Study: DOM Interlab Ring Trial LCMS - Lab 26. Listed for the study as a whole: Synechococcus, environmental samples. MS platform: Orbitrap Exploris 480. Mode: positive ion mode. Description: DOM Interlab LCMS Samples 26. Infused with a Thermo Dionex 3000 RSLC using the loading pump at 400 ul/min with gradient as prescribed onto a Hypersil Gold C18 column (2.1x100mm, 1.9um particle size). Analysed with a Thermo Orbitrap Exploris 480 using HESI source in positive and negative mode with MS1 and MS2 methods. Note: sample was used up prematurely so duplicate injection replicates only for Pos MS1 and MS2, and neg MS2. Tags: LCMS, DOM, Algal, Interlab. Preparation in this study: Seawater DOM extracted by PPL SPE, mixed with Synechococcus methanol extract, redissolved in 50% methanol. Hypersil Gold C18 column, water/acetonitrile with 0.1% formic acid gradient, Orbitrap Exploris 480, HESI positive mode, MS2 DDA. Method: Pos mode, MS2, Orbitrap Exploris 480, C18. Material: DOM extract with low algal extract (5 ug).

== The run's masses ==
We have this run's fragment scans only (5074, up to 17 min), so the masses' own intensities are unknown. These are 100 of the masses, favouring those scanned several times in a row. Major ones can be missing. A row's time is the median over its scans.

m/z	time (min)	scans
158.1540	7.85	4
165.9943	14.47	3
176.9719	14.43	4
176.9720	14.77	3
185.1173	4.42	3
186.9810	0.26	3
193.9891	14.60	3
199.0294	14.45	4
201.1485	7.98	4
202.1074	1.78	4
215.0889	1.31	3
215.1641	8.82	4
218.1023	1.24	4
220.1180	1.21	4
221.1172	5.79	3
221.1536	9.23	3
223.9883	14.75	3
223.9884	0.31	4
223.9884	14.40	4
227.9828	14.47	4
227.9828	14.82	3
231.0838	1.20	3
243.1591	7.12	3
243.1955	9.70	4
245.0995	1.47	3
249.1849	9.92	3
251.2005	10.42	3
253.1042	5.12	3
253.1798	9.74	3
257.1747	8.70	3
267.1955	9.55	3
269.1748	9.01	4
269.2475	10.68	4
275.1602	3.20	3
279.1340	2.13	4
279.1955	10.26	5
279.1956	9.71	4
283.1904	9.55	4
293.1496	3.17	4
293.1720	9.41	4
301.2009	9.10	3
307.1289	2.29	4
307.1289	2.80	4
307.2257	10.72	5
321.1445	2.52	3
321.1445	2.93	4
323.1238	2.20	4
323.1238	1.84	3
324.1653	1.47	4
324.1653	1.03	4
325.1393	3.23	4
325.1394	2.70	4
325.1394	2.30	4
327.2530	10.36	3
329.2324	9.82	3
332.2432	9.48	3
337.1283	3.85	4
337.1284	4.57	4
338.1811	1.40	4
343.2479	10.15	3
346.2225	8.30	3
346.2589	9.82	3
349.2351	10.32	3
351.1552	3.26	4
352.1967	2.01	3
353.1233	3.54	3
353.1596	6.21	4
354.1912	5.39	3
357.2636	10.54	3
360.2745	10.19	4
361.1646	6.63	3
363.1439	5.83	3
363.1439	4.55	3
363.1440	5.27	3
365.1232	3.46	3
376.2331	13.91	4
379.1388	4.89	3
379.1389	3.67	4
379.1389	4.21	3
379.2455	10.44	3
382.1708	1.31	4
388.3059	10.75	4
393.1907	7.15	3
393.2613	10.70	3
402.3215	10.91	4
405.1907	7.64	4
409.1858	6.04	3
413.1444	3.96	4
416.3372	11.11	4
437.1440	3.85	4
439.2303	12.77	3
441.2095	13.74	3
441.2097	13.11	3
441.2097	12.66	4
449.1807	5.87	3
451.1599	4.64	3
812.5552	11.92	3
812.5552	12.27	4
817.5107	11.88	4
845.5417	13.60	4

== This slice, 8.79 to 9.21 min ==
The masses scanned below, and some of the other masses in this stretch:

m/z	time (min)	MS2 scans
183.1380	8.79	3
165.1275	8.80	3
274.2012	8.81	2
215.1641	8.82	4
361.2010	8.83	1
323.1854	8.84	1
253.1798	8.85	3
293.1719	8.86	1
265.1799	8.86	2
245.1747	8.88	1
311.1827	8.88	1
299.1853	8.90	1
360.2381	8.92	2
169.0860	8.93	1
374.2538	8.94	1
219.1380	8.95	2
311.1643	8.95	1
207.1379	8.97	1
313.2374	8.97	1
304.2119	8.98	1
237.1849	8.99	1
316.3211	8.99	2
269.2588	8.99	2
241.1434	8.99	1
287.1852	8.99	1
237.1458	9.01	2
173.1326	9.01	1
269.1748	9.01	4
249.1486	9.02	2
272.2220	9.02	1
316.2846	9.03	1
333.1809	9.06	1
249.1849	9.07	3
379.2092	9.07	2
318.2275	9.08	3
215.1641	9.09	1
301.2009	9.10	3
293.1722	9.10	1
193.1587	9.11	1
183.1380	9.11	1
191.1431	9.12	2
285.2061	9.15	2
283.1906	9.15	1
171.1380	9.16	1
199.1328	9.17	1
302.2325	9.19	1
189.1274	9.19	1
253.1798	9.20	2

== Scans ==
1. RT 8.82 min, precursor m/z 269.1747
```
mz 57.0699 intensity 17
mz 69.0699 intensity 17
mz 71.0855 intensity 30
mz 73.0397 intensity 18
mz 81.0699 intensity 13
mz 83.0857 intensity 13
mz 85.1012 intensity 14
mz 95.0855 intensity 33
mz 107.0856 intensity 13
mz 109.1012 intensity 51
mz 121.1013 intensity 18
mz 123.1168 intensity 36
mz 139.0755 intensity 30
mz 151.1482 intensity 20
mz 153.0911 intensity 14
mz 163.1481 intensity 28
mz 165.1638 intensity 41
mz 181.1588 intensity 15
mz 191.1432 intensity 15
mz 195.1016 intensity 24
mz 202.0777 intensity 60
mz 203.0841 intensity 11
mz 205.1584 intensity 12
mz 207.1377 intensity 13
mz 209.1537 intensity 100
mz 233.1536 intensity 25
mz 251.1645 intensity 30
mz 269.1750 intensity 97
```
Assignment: Ion formula C15H25O4+; adduct and structure open. Confidence 1.00.
Fragment ions: 269.1750 = C15H25O4+ (precursor); 251.1645 = C15H23O3+ (H2O lost); 233.1536 = C15H21O2+ (2 H2O lost); 209.1537 = C13H21O2+ (C2H4O2 lost); 207.1377 = C13H19O2+ (C2H6O2 lost); 205.1584 = C14H21O+ (CH2O2 + H2O lost); 195.1016 = C11H15O3+ (C4H10O lost); 191.1432 = C13H19O+ (C2H6O3 lost); 181.1588 = C12H21O+ (C3H4O3 lost); 165.1638 = C12H21+; 163.1481 = C12H19+; 153.0911 = C9H13O2+; 151.1482 = C11H19+; 139.0755 = C8H11O2+; 123.1168 = C9H15+; 121.1013 = C9H13+; 109.1012 = C8H13+; 107.0856 = C8H11+; 95.0855 = C7H11+; 85.1012 = C6H13+; 83.0857 = C6H11+; 81.0699 = C6H9+; 71.0855 = C5H11+; 69.0699 = C5H9+; 57.0699 = C4H9+

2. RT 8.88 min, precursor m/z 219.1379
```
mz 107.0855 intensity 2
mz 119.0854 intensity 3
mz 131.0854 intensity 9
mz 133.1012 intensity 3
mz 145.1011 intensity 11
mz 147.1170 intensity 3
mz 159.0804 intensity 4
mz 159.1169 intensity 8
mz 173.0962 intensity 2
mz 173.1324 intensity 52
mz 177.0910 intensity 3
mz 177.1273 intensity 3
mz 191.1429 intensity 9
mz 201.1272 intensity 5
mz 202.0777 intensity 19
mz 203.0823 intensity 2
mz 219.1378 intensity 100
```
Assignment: Ion formula C14H19O2+; adduct and structure open. Confidence 1.00.
Fragment ions: 219.1378 = C14H19O2+ (precursor); 201.1272 = C14H17O+ (H2O lost); 191.1429 = C13H19O+ (CO lost); 177.1273 = C12H17O+ (C2H2O lost); 177.0910 = C11H13O2+ (C3H6 lost); 173.1324 = C13H17+ (CH2O2 lost); 173.0962 = C12H13O+ (C2H6O lost); 159.1169 = C12H15+ (C2H4O2 lost); 159.0804 = C11H11O+ (C3H8O lost); 147.1170 = C11H15+ (C3H4O2 lost); 145.1011 = C11H13+ (C3H6O2 lost); 133.1012 = C10H13+ (C4H6O2 lost); 131.0854 = C10H11+ (C4H8O2 lost); 119.0854 = C9H11+; 107.0855 = C8H11+

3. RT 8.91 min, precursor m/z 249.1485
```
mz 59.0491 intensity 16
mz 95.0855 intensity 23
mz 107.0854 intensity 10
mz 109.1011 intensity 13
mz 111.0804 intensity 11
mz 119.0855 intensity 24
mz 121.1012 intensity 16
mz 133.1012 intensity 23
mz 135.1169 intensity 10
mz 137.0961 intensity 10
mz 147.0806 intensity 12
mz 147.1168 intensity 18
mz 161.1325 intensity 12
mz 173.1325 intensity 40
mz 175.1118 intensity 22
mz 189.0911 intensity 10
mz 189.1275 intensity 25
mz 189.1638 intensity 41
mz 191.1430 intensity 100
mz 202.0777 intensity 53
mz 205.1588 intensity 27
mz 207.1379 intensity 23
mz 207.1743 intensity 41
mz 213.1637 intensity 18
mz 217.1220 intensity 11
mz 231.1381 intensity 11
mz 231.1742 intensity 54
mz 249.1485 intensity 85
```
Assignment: C15H21O3+; most likely C15H20O3 as [M+H]+. No structure assigned. Confidence 0.94.
Fragment ions: 249.1485 = C15H21O3+ (precursor); 231.1381 = C15H19O2+ (H2O lost); 217.1220 = C14H17O2+ (CH4O lost); 207.1379 = C13H19O2+ (C2H2O lost); 205.1588 = C14H21O+ (CO2 lost); 191.1430 = C13H19O+ (C2H2O2 lost); 189.1275 = C13H17O+ (C2H4O2 lost); 189.0911 = C12H13O2+ (C3H8O lost); 175.1118 = C12H15O+ (C3H6O2 lost); 173.1325 = C13H17+ (C2H4O3 lost); 161.1325 = C12H17+ (C3H4O3 lost); 147.1168 = C11H15+; 147.0806 = C10H11O+; 137.0961 = C9H13O+; 135.1169 = C10H15+; 133.1012 = C10H13+; 121.1012 = C9H13+; 119.0855 = C9H11+; 111.0804 = C7H11O+; 109.1011 = C8H13+; 107.0854 = C8H11+; 95.0855 = C7H11+; 59.0491 = C3H7O+

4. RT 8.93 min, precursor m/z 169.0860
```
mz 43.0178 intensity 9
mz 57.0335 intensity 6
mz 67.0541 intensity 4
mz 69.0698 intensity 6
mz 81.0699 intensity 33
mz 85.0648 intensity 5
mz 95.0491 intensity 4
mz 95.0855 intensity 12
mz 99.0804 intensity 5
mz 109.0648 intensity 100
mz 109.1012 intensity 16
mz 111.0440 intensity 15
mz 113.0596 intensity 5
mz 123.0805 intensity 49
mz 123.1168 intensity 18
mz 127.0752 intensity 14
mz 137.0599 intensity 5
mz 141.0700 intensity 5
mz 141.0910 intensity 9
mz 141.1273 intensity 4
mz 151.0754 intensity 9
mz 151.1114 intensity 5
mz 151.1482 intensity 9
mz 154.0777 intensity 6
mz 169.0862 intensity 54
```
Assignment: C9H13O3+; most likely C9H12O3 as [M+H]+. No structure assigned. Confidence 0.75.
Fragment ions: 169.0862 = C9H13O3+ (precursor); 151.0754 = C9H11O2+ (H2O lost); 141.0910 = C8H13O2+ (CO lost); 137.0599 = C8H9O2+ (CH4O lost); 127.0752 = C7H11O2+ (C2H2O lost); 113.0596 = C6H9O2+ (C3H4O lost); 111.0440 = C6H7O2+ (C3H6O lost); 109.0648 = C7H9O+ (C2H4O2 lost); 99.0804 = C6H11O+ (C3H2O2 lost); 95.0855 = C7H11+ (C2H2O3 lost); 95.0491 = C6H7O+ (C3H6O2 lost); 85.0648 = C5H9O+ (C4H4O2 lost); 81.0699 = C6H9+ (C3H4O3 lost); 69.0698 = C5H9+; 67.0541 = C5H7+; 57.0335 = C3H5O+; 43.0178 = C2H3O+

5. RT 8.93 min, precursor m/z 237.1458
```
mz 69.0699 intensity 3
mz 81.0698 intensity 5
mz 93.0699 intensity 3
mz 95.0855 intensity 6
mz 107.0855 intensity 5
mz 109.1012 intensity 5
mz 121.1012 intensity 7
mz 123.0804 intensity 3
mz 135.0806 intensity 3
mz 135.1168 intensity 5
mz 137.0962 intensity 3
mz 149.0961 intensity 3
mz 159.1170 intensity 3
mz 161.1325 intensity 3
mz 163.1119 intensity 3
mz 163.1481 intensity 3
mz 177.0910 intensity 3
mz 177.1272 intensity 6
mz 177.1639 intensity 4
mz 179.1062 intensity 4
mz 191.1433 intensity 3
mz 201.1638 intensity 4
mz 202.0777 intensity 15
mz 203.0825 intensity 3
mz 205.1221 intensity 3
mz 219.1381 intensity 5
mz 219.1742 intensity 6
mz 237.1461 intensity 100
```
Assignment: C12H22NaO3+; most likely C12H22O3 as [M+Na]+. No structure assigned. Another ion of the same compound would help confirm this. Confidence 0.80.
Fragment ions: 237.1461 = C12H22NaO3+ (precursor); 177.1272 = C12H17O+; 163.1481 = C12H19+; 163.1119 = C11H15O+; 161.1325 = C12H17+; 159.1170 = C12H15+; 149.0961 = C10H13O+; 137.0962 = C9H13O+; 135.1168 = C10H15+; 135.0806 = C9H11O+; 121.1012 = C9H13+; 109.1012 = C8H13+; 107.0855 = C8H11+; 95.0855 = C7H11+; 93.0699 = C7H9+; 81.0698 = C6H9+; 69.0699 = C5H9+

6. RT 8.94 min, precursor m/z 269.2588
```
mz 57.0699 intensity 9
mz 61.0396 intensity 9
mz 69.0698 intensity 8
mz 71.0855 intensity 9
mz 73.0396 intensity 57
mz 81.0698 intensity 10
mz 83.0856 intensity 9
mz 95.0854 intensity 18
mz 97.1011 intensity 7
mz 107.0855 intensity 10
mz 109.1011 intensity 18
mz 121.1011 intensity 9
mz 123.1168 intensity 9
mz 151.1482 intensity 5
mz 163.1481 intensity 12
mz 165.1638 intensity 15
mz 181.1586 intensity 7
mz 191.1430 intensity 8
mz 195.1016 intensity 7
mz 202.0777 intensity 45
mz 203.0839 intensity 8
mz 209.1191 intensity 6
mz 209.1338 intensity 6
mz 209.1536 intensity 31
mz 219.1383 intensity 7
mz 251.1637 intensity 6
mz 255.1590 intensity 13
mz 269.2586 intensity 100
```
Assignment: Best ion formula, uncertain: C16H33N2O+. Confidence 0.55.
Fragment ions: 269.2586 = C16H33N2O+ (precursor); 181.1586 = C12H21O+ (C4H12N2 lost); 165.1638 = C12H21+; 151.1482 = C11H19+; 123.1168 = C9H15+; 121.1011 = C9H13+; 109.1011 = C8H13+; 107.0855 = C8H11+; 97.1011 = C7H13+; 95.0854 = C7H11+; 83.0856 = C6H11+; 81.0698 = C6H9+; 73.0396 = C2H5N2O+; 71.0855 = C5H11+; 69.0698 = C5H9+; 57.0699 = C4H9+

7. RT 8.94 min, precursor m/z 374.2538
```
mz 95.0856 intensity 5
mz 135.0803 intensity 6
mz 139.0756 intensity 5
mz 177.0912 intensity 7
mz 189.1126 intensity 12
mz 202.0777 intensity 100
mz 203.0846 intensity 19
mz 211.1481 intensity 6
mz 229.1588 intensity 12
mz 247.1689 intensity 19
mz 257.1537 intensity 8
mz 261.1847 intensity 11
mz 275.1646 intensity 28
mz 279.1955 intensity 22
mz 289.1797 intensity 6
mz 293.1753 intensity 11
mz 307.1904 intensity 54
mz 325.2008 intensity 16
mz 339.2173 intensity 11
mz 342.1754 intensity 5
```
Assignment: Neutral losses: H2O + NH3 to 339.2173. Low-mass fragments fit 135.0803 C9H11O+, 95.0856 C7H11+.

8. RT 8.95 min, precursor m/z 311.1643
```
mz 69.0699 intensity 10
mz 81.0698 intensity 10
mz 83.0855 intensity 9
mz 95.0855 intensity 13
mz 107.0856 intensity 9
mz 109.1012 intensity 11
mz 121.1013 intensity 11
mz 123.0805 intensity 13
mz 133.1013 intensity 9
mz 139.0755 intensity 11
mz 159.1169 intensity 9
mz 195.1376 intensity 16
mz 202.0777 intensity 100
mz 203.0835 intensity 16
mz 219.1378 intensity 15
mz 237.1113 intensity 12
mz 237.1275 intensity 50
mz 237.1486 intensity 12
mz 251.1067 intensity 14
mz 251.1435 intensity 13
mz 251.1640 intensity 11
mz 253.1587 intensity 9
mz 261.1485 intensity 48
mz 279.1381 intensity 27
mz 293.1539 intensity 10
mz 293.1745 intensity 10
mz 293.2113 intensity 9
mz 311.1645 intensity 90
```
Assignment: Best ion formula, uncertain: C20H23O3+. Confidence 0.72.
Fragment ions: 311.1645 = C20H23O3+ (precursor); 293.1539 = C20H21O2+ (H2O lost); 279.1381 = C19H19O2+ (CH4O lost); 261.1485 = C16H21O3+ (C4H2 lost); 253.1587 = C18H21O+ (C2H2O2 lost); 251.1435 = C18H19O+ (C2H4O2 lost); 251.1067 = C17H15O2+ (C3H8O lost); 237.1275 = C17H17O+ (C3H6O2 lost); 219.1378 = C14H19O2+ (C6H4O lost); 195.1376 = C12H19O2+; 159.1169 = C12H15+; 139.0755 = C8H11O2+; 133.1013 = C10H13+; 121.1013 = C9H13+; 109.1012 = C8H13+; 107.0856 = C8H11+; 95.0855 = C7H11+; 83.0855 = C6H11+; 81.0698 = C6H9+; 69.0699 = C5H9+

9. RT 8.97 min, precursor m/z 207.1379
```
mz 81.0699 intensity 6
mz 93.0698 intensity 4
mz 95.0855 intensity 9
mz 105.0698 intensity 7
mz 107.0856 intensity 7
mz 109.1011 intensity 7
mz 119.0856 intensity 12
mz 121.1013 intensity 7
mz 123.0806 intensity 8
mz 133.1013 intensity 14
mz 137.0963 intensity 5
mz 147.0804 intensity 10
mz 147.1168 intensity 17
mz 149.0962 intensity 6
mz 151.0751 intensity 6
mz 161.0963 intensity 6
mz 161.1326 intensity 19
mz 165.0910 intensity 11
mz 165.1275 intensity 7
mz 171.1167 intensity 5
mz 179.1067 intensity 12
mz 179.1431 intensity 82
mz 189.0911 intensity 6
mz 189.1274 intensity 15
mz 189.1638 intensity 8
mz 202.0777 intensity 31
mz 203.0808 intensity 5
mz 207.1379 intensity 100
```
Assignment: Ion formula C13H19O2+; adduct and structure open. Confidence 0.99.
Fragment ions: 207.1379 = C13H19O2+ (precursor); 189.1274 = C13H17O+ (H2O lost); 179.1431 = C12H19O+ (CO lost); 179.1067 = C11H15O2+ (C2H4 lost); 171.1167 = C13H15+ (2 H2O lost); 165.1275 = C11H17O+ (C2H2O lost); 165.0910 = C10H13O2+ (C3H6 lost); 161.1326 = C12H17+ (CH2O2 lost); 161.0963 = C11H13O+ (C2H6O lost); 151.0751 = C9H11O2+ (C4H8 lost); 149.0962 = C10H13O+ (C3H6O lost); 147.1168 = C11H15+ (C2H4O2 lost); 147.0804 = C10H11O+ (C3H8O lost); 137.0963 = C9H13O+ (C4H6O lost); 133.1013 = C10H13+ (C3H6O2 lost); 121.1013 = C9H13+ (C4H6O2 lost); 119.0856 = C9H11+ (C4H8O2 lost); 109.1011 = C8H13+ (C5H6O2 lost); 107.0856 = C8H11+; 105.0698 = C8H9+; 95.0855 = C7H11+; 93.0698 = C7H9+; 81.0699 = C6H9+

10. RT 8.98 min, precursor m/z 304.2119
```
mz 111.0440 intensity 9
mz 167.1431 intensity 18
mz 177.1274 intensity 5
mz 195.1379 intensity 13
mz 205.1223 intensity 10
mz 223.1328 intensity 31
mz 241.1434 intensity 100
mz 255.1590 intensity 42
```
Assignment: Ion formula C15H30NO5+; adduct and structure open. Confidence 1.00.
Fragment ions: 255.1590 = C14H23O4+; 241.1434 = C13H21O4+; 223.1328 = C13H19O3+; 205.1223 = C13H17O2+; 195.1379 = C12H19O2+; 177.1274 = C12H17O+; 167.1431 = C11H19O+; 111.0440 = C6H7O2+

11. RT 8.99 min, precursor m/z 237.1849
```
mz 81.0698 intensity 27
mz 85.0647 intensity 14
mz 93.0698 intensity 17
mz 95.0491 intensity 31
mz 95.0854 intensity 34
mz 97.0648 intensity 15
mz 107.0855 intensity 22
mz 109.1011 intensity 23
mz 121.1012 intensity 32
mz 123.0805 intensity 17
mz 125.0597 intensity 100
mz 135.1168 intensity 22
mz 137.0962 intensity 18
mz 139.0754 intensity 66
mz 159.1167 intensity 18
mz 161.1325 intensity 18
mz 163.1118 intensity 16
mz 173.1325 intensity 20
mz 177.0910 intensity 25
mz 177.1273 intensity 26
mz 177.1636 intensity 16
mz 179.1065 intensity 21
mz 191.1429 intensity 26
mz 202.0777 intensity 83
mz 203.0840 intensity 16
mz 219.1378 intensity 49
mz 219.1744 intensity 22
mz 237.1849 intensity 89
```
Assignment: C15H25O2+; most likely C15H24O2 as [M+H]+. No structure assigned. Confidence 0.91.
Fragment ions: 237.1849 = C15H25O2+ (precursor); 219.1744 = C15H23O+ (H2O lost); 191.1429 = C13H19O+ (C2H6O lost); 179.1065 = C11H15O2+ (C4H10 lost); 177.1636 = C13H21+ (C2H4O2 lost); 177.1273 = C12H17O+ (C3H8O lost); 173.1325 = C13H17+; 163.1118 = C11H15O+ (C4H10O lost); 161.1325 = C12H17+ (C3H8O2 lost); 159.1167 = C12H15+; 139.0754 = C8H11O2+ (C7H14 lost); 137.0962 = C9H13O+; 135.1168 = C10H15+; 125.0597 = C7H9O2+; 121.1012 = C9H13+; 109.1011 = C8H13+; 107.0855 = C8H11+; 97.0648 = C6H9O+; 95.0854 = C7H11+; 95.0491 = C6H7O+; 93.0698 = C7H9+; 85.0647 = C5H9O+; 81.0698 = C6H9+

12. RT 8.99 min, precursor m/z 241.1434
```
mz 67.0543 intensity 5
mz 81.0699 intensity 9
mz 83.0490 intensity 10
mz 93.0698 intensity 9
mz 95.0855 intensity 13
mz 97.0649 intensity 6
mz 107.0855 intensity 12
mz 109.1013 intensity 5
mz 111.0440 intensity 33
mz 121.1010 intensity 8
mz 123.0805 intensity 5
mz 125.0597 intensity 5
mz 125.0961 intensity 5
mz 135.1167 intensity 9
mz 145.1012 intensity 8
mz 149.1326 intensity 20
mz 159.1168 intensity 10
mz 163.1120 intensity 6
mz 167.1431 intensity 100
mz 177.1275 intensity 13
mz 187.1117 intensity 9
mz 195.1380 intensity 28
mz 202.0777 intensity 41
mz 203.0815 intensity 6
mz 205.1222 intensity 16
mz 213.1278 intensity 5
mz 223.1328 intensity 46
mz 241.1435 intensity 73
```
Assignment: Ion formula C13H21O4+; adduct and structure open. May be an in-source fragment. Confidence 0.97.
Fragment ions: 241.1435 = C13H21O4+ (precursor); 223.1328 = C13H19O3+ (H2O lost); 205.1222 = C13H17O2+ (2 H2O lost); 195.1380 = C12H19O2+ (CH2O2 lost); 187.1117 = C13H15O+ (3 H2O lost); 177.1275 = C12H17O+ (CH2O2 + H2O lost); 167.1431 = C11H19O+ (C2H2O3 lost); 163.1120 = C11H15O+ (C2H6O3 lost); 159.1168 = C12H15+; 149.1326 = C11H17+ (C2H4O4 lost); 145.1012 = C11H13+; 135.1167 = C10H15+; 125.0961 = C8H13O+; 125.0597 = C7H9O2+; 121.1010 = C9H13+; 111.0440 = C6H7O2+; 109.1013 = C8H13+; 107.0855 = C8H11+; 97.0649 = C6H9O+; 95.0855 = C7H11+; 93.0698 = C7H9+; 83.0490 = C5H7O+; 81.0699 = C6H9+; 67.0543 = C5H7+

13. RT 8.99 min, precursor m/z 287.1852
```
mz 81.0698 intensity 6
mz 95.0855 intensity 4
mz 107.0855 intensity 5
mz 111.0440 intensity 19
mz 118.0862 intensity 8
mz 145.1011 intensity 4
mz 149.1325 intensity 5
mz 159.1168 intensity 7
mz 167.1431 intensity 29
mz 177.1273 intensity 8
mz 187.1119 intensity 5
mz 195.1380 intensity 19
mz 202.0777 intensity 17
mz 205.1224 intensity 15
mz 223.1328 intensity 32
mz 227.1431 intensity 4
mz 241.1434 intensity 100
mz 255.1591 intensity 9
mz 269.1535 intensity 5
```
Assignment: C15H27O5+; most likely C15H26O5 as [M+H]+. No structure assigned. Confidence 0.97.
Fragment ions: 255.1591 = C14H23O4+ (CH4O lost); 241.1434 = C13H21O4+ (C2H6O lost); 223.1328 = C13H19O3+; 205.1224 = C13H17O2+; 195.1380 = C12H19O2+ (C3H8O3 lost); 187.1119 = C13H15O+; 177.1273 = C12H17O+; 167.1431 = C11H19O+; 159.1168 = C12H15+; 149.1325 = C11H17+; 145.1011 = C11H13+; 111.0440 = C6H7O2+; 107.0855 = C8H11+; 95.0855 = C7H11+; 81.0698 = C6H9+

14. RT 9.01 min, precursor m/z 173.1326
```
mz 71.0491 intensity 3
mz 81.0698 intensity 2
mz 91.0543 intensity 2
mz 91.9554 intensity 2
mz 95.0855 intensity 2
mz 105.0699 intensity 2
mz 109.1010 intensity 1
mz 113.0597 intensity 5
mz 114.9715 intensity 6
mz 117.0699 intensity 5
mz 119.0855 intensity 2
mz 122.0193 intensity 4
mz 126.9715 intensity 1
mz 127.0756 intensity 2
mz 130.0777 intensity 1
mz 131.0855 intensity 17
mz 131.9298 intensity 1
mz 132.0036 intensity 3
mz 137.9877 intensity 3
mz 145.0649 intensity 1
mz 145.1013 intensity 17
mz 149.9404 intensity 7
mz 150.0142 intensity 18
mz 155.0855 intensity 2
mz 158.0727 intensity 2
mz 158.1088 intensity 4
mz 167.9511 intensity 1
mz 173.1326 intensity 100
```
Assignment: Ion formula C13H17+; adduct and structure open. Confidence 1.00.
Structure candidates, most likely first: 1,4,4-trimethyl-2,3-dihydronaphthalen-1-ol, CC1(C)CCC(C)(O)c2ccccc21 as [M+H-H2O]+ (6%); 1,1,6-Trimethyl-1,2-dihydronaphthalene, Cc1ccc2c(c1)C=CCC2(C)C as [M+H]+ (6%); 2-(5,6,7,8-tetrahydronaphthalen-2-yl)propan-2-ol, CC(C)(O)c1ccc2c(c1)CCCC2 as [M+H-H2O]+ (5%); other (83%)
Fragment ions: 173.1326 = C13H17+ (precursor); 158.1088 = C12H14+•; 145.1013 = C11H13+ (C2H4 lost); 131.0855 = C10H11+ (C3H6 lost); 119.0855 = C9H11+ (C4H6 lost); 117.0699 = C9H9+ (C4H8 lost); 109.1010 = C8H13+ (C5H4 lost); 105.0699 = C8H9+ (C5H8 lost); 95.0855 = C7H11+ (C6H6 lost); 91.0543 = C7H7+ (C6H10 lost); 81.0698 = C6H9+ (C7H8 lost)

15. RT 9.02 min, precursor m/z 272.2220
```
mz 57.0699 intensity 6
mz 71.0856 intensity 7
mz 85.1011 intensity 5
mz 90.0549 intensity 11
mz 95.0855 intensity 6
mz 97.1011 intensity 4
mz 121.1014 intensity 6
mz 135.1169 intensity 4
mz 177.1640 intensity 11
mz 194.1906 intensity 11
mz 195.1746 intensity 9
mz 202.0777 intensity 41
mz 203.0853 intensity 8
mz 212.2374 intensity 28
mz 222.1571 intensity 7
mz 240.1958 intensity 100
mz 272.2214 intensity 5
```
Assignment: C15H30NO3+; most likely C15H29NO3 as [M+H]+. No structure assigned. Confidence 0.86.
Fragment ions: 272.2214 = C15H30NO3+ (precursor); 240.1958 = C14H26NO2+ (CH4O lost); 195.1746 = C13H23O+ (C2H7NO2 lost); 194.1906 = C13H24N+ (C2H6O3 lost); 177.1640 = C13H21+; 135.1169 = C10H15+; 121.1014 = C9H13+; 97.1011 = C7H13+; 95.0855 = C7H11+; 90.0549 = C3H8NO2+; 85.1011 = C6H13+; 71.0856 = C5H11+; 57.0699 = C4H9+

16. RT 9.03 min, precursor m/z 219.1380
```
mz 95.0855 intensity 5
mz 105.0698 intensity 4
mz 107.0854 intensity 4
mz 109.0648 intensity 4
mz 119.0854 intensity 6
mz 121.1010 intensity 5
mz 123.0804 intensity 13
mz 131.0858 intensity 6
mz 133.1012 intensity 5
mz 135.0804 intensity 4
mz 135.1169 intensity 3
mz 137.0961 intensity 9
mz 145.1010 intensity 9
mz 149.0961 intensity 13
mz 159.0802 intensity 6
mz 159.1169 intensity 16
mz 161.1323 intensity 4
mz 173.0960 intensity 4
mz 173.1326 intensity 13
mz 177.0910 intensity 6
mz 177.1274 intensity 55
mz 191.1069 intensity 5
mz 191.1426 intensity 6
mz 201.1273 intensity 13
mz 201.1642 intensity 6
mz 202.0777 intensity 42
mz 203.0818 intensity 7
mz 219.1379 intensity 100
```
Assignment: Ion formula C14H19O2+; adduct and structure open. Confidence 1.00.
Fragment ions: 219.1379 = C14H19O2+ (precursor); 201.1273 = C14H17O+ (H2O lost); 191.1426 = C13H19O+ (CO lost); 191.1069 = C12H15O2+ (C2H4 lost); 177.1274 = C12H17O+ (C2H2O lost); 177.0910 = C11H13O2+ (C3H6 lost); 173.1326 = C13H17+ (CH2O2 lost); 173.0960 = C12H13O+ (C2H6O lost); 161.1323 = C12H17+ (C2H2O2 lost); 159.1169 = C12H15+ (C2H4O2 lost); 159.0802 = C11H11O+ (C3H8O lost); 149.0961 = C10H13O+ (C4H6O lost); 145.1010 = C11H13+ (C3H6O2 lost); 137.0961 = C9H13O+ (C5H6O lost); 135.1169 = C10H15+ (C4H4O2 lost); 135.0804 = C9H11O+ (C5H8O lost); 133.1012 = C10H13+ (C4H6O2 lost); 131.0858 = C10H11+ (C4H8O2 lost); 121.1010 = C9H13+ (C5H6O2 lost); 119.0854 = C9H11+; 109.0648 = C7H9O+; 107.0854 = C8H11+; 105.0698 = C8H9+; 95.0855 = C7H11+

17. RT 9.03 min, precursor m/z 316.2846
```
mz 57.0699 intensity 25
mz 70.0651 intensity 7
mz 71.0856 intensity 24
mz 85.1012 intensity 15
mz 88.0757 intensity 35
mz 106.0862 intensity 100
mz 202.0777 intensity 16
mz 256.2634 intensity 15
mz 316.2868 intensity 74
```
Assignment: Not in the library, but it fragments like Thr-C14:0 (CCCCCCCCCCCCCC(=O)NC(C(=O)O)C(C)O) offset by -13.9793 = +H2 -O. Formula C18H37NO3, [M+H]+. The scaffold is a hypothesis.
Fragment ions: 316.2868 = C18H38NO3+ (precursor); 106.0862 = C4H12NO2+; 88.0757 = C4H10NO+; 85.1012 = C6H13+; 71.0856 = C5H11+; 70.0651 = C4H8N+; 57.0699 = C4H9+

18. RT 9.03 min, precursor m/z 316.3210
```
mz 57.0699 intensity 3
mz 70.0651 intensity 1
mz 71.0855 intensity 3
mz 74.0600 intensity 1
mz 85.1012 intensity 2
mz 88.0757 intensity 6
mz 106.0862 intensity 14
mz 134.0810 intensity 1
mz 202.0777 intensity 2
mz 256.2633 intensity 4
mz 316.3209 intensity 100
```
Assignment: Ion formula C19H42NO2+; adduct and structure open. Confidence 1.00.
Fragment ions: 316.3209 = C19H42NO2+ (precursor); 256.2633 = C16H34NO+ (C3H8O lost); 85.1012 = C6H13+; 71.0855 = C5H11+; 57.0699 = C4H9+

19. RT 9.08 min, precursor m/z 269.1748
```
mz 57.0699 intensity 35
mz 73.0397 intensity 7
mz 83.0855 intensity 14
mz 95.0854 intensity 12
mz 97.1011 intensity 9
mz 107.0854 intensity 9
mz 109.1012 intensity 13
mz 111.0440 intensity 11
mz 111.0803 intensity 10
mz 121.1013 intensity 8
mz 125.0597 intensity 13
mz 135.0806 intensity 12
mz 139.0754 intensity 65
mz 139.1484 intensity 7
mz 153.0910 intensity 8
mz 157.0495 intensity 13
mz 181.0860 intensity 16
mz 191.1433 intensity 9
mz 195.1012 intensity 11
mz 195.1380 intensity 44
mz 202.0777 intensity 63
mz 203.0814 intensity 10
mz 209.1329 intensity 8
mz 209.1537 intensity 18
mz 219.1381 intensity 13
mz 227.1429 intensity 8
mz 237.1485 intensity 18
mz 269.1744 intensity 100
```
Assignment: Ion formula C15H25O4+; adduct and structure open. Confidence 0.99.
Fragment ions: 269.1744 = C15H25O4+ (precursor); 237.1485 = C14H21O3+ (CH4O lost); 219.1381 = C14H19O2+; 209.1537 = C13H21O2+ (C2H4O2 lost); 195.1380 = C12H19O2+ (C3H6O2 lost); 195.1012 = C11H15O3+ (C4H10O lost); 191.1433 = C13H19O+ (C2H6O3 lost); 181.0860 = C10H13O3+ (C5H12O lost); 157.0495 = C7H9O4+; 153.0910 = C9H13O2+; 139.1484 = C10H19+; 139.0754 = C8H11O2+; 135.0806 = C9H11O+; 125.0597 = C7H9O2+; 121.1013 = C9H13+; 111.0803 = C7H11O+; 111.0440 = C6H7O2+; 109.1012 = C8H13+; 107.0854 = C8H11+; 97.1011 = C7H13+; 95.0854 = C7H11+; 83.0855 = C6H11+; 57.0699 = C4H9+

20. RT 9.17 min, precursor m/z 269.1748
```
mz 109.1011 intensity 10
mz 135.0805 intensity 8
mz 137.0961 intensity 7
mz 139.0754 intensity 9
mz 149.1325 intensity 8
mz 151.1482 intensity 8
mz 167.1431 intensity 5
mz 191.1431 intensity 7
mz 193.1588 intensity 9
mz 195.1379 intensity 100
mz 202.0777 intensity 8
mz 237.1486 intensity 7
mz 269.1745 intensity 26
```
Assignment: Ion formula C15H25O4+; adduct and structure open. May be an in-source fragment. Confidence 1.00.
Fragment ions: 269.1745 = C15H25O4+ (precursor); 237.1486 = C14H21O3+ (CH4O lost); 195.1379 = C12H19O2+ (C3H6O2 lost); 193.1588 = C13H21O+ (C2H4O3 lost); 191.1431 = C13H19O+ (C2H6O3 lost); 167.1431 = C11H19O+; 151.1482 = C11H19+; 149.1325 = C11H17+; 139.0754 = C8H11O2+; 137.0961 = C9H13O+; 135.0805 = C9H11O+; 109.1011 = C8H13+

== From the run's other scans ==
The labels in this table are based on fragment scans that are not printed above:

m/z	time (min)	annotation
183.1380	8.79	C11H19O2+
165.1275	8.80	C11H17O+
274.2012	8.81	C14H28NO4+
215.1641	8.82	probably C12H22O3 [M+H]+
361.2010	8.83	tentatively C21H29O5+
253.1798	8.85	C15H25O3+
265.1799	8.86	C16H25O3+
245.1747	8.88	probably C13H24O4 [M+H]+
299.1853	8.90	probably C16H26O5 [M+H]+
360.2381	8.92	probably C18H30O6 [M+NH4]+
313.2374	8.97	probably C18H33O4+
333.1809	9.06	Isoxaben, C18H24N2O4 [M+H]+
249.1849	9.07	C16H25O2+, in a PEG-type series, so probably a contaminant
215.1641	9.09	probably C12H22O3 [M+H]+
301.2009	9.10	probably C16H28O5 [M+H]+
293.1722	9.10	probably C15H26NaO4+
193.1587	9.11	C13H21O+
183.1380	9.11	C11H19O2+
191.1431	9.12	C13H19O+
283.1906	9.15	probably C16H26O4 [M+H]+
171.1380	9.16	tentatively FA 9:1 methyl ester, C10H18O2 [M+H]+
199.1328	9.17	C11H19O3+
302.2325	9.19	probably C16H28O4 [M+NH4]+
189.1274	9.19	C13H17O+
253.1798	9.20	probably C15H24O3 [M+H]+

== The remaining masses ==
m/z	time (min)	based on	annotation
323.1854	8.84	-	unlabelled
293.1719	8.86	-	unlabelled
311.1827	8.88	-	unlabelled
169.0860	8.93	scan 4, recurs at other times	probably C9H12O3 [M+H]+ (perhaps background, or a peak's tail)
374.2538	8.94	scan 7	unlabelled
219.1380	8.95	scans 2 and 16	C14H19O2+
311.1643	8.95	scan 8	tentatively C20H23O3+
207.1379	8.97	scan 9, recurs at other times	C13H19O2+ (perhaps background, or a peak's tail)
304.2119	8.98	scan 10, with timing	probably [M+NH4]+ of the molecule that gives 287.1852 (C15H26O5)
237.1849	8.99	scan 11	probably C15H24O2 [M+H]+
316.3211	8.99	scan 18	C19H42NO2+
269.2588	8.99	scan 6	tentatively C16H33N2O+
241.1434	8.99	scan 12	C13H21O4+
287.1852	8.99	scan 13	probably C15H26O5 [M+H]+
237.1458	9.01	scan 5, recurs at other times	probably C12H22O3 [M+Na]+ (perhaps background, or a peak's tail)
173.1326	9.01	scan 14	C13H17+
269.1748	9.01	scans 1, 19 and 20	C15H25O4+
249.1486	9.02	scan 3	probably C15H20O3 [M+H]+
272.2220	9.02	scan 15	probably C15H29NO3 [M+H]+
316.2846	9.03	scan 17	probably C18H37NO3 [M+H]+
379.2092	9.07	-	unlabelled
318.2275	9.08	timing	probably [M+NH4]+ of the molecule that gives 301.2009 (C16H28O5)
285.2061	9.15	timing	probably [M+H]+ of the molecule that gives 302.2325 (C16H28O4)

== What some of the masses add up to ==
- At 8.99 min, 2 masses probably come from one molecule, C15H26O5: 287.1852 [M+H]+ and 304.2119 [M+NH4]+.
- At 9.10 min, 2 masses probably come from one molecule, C16H28O5: 301.2009 [M+H]+ and 318.2275 [M+NH4]+.
- At 9.19 min, 2 masses probably come from one molecule, C16H28O4: 302.2325 [M+NH4]+ and 285.2061 [M+H]+.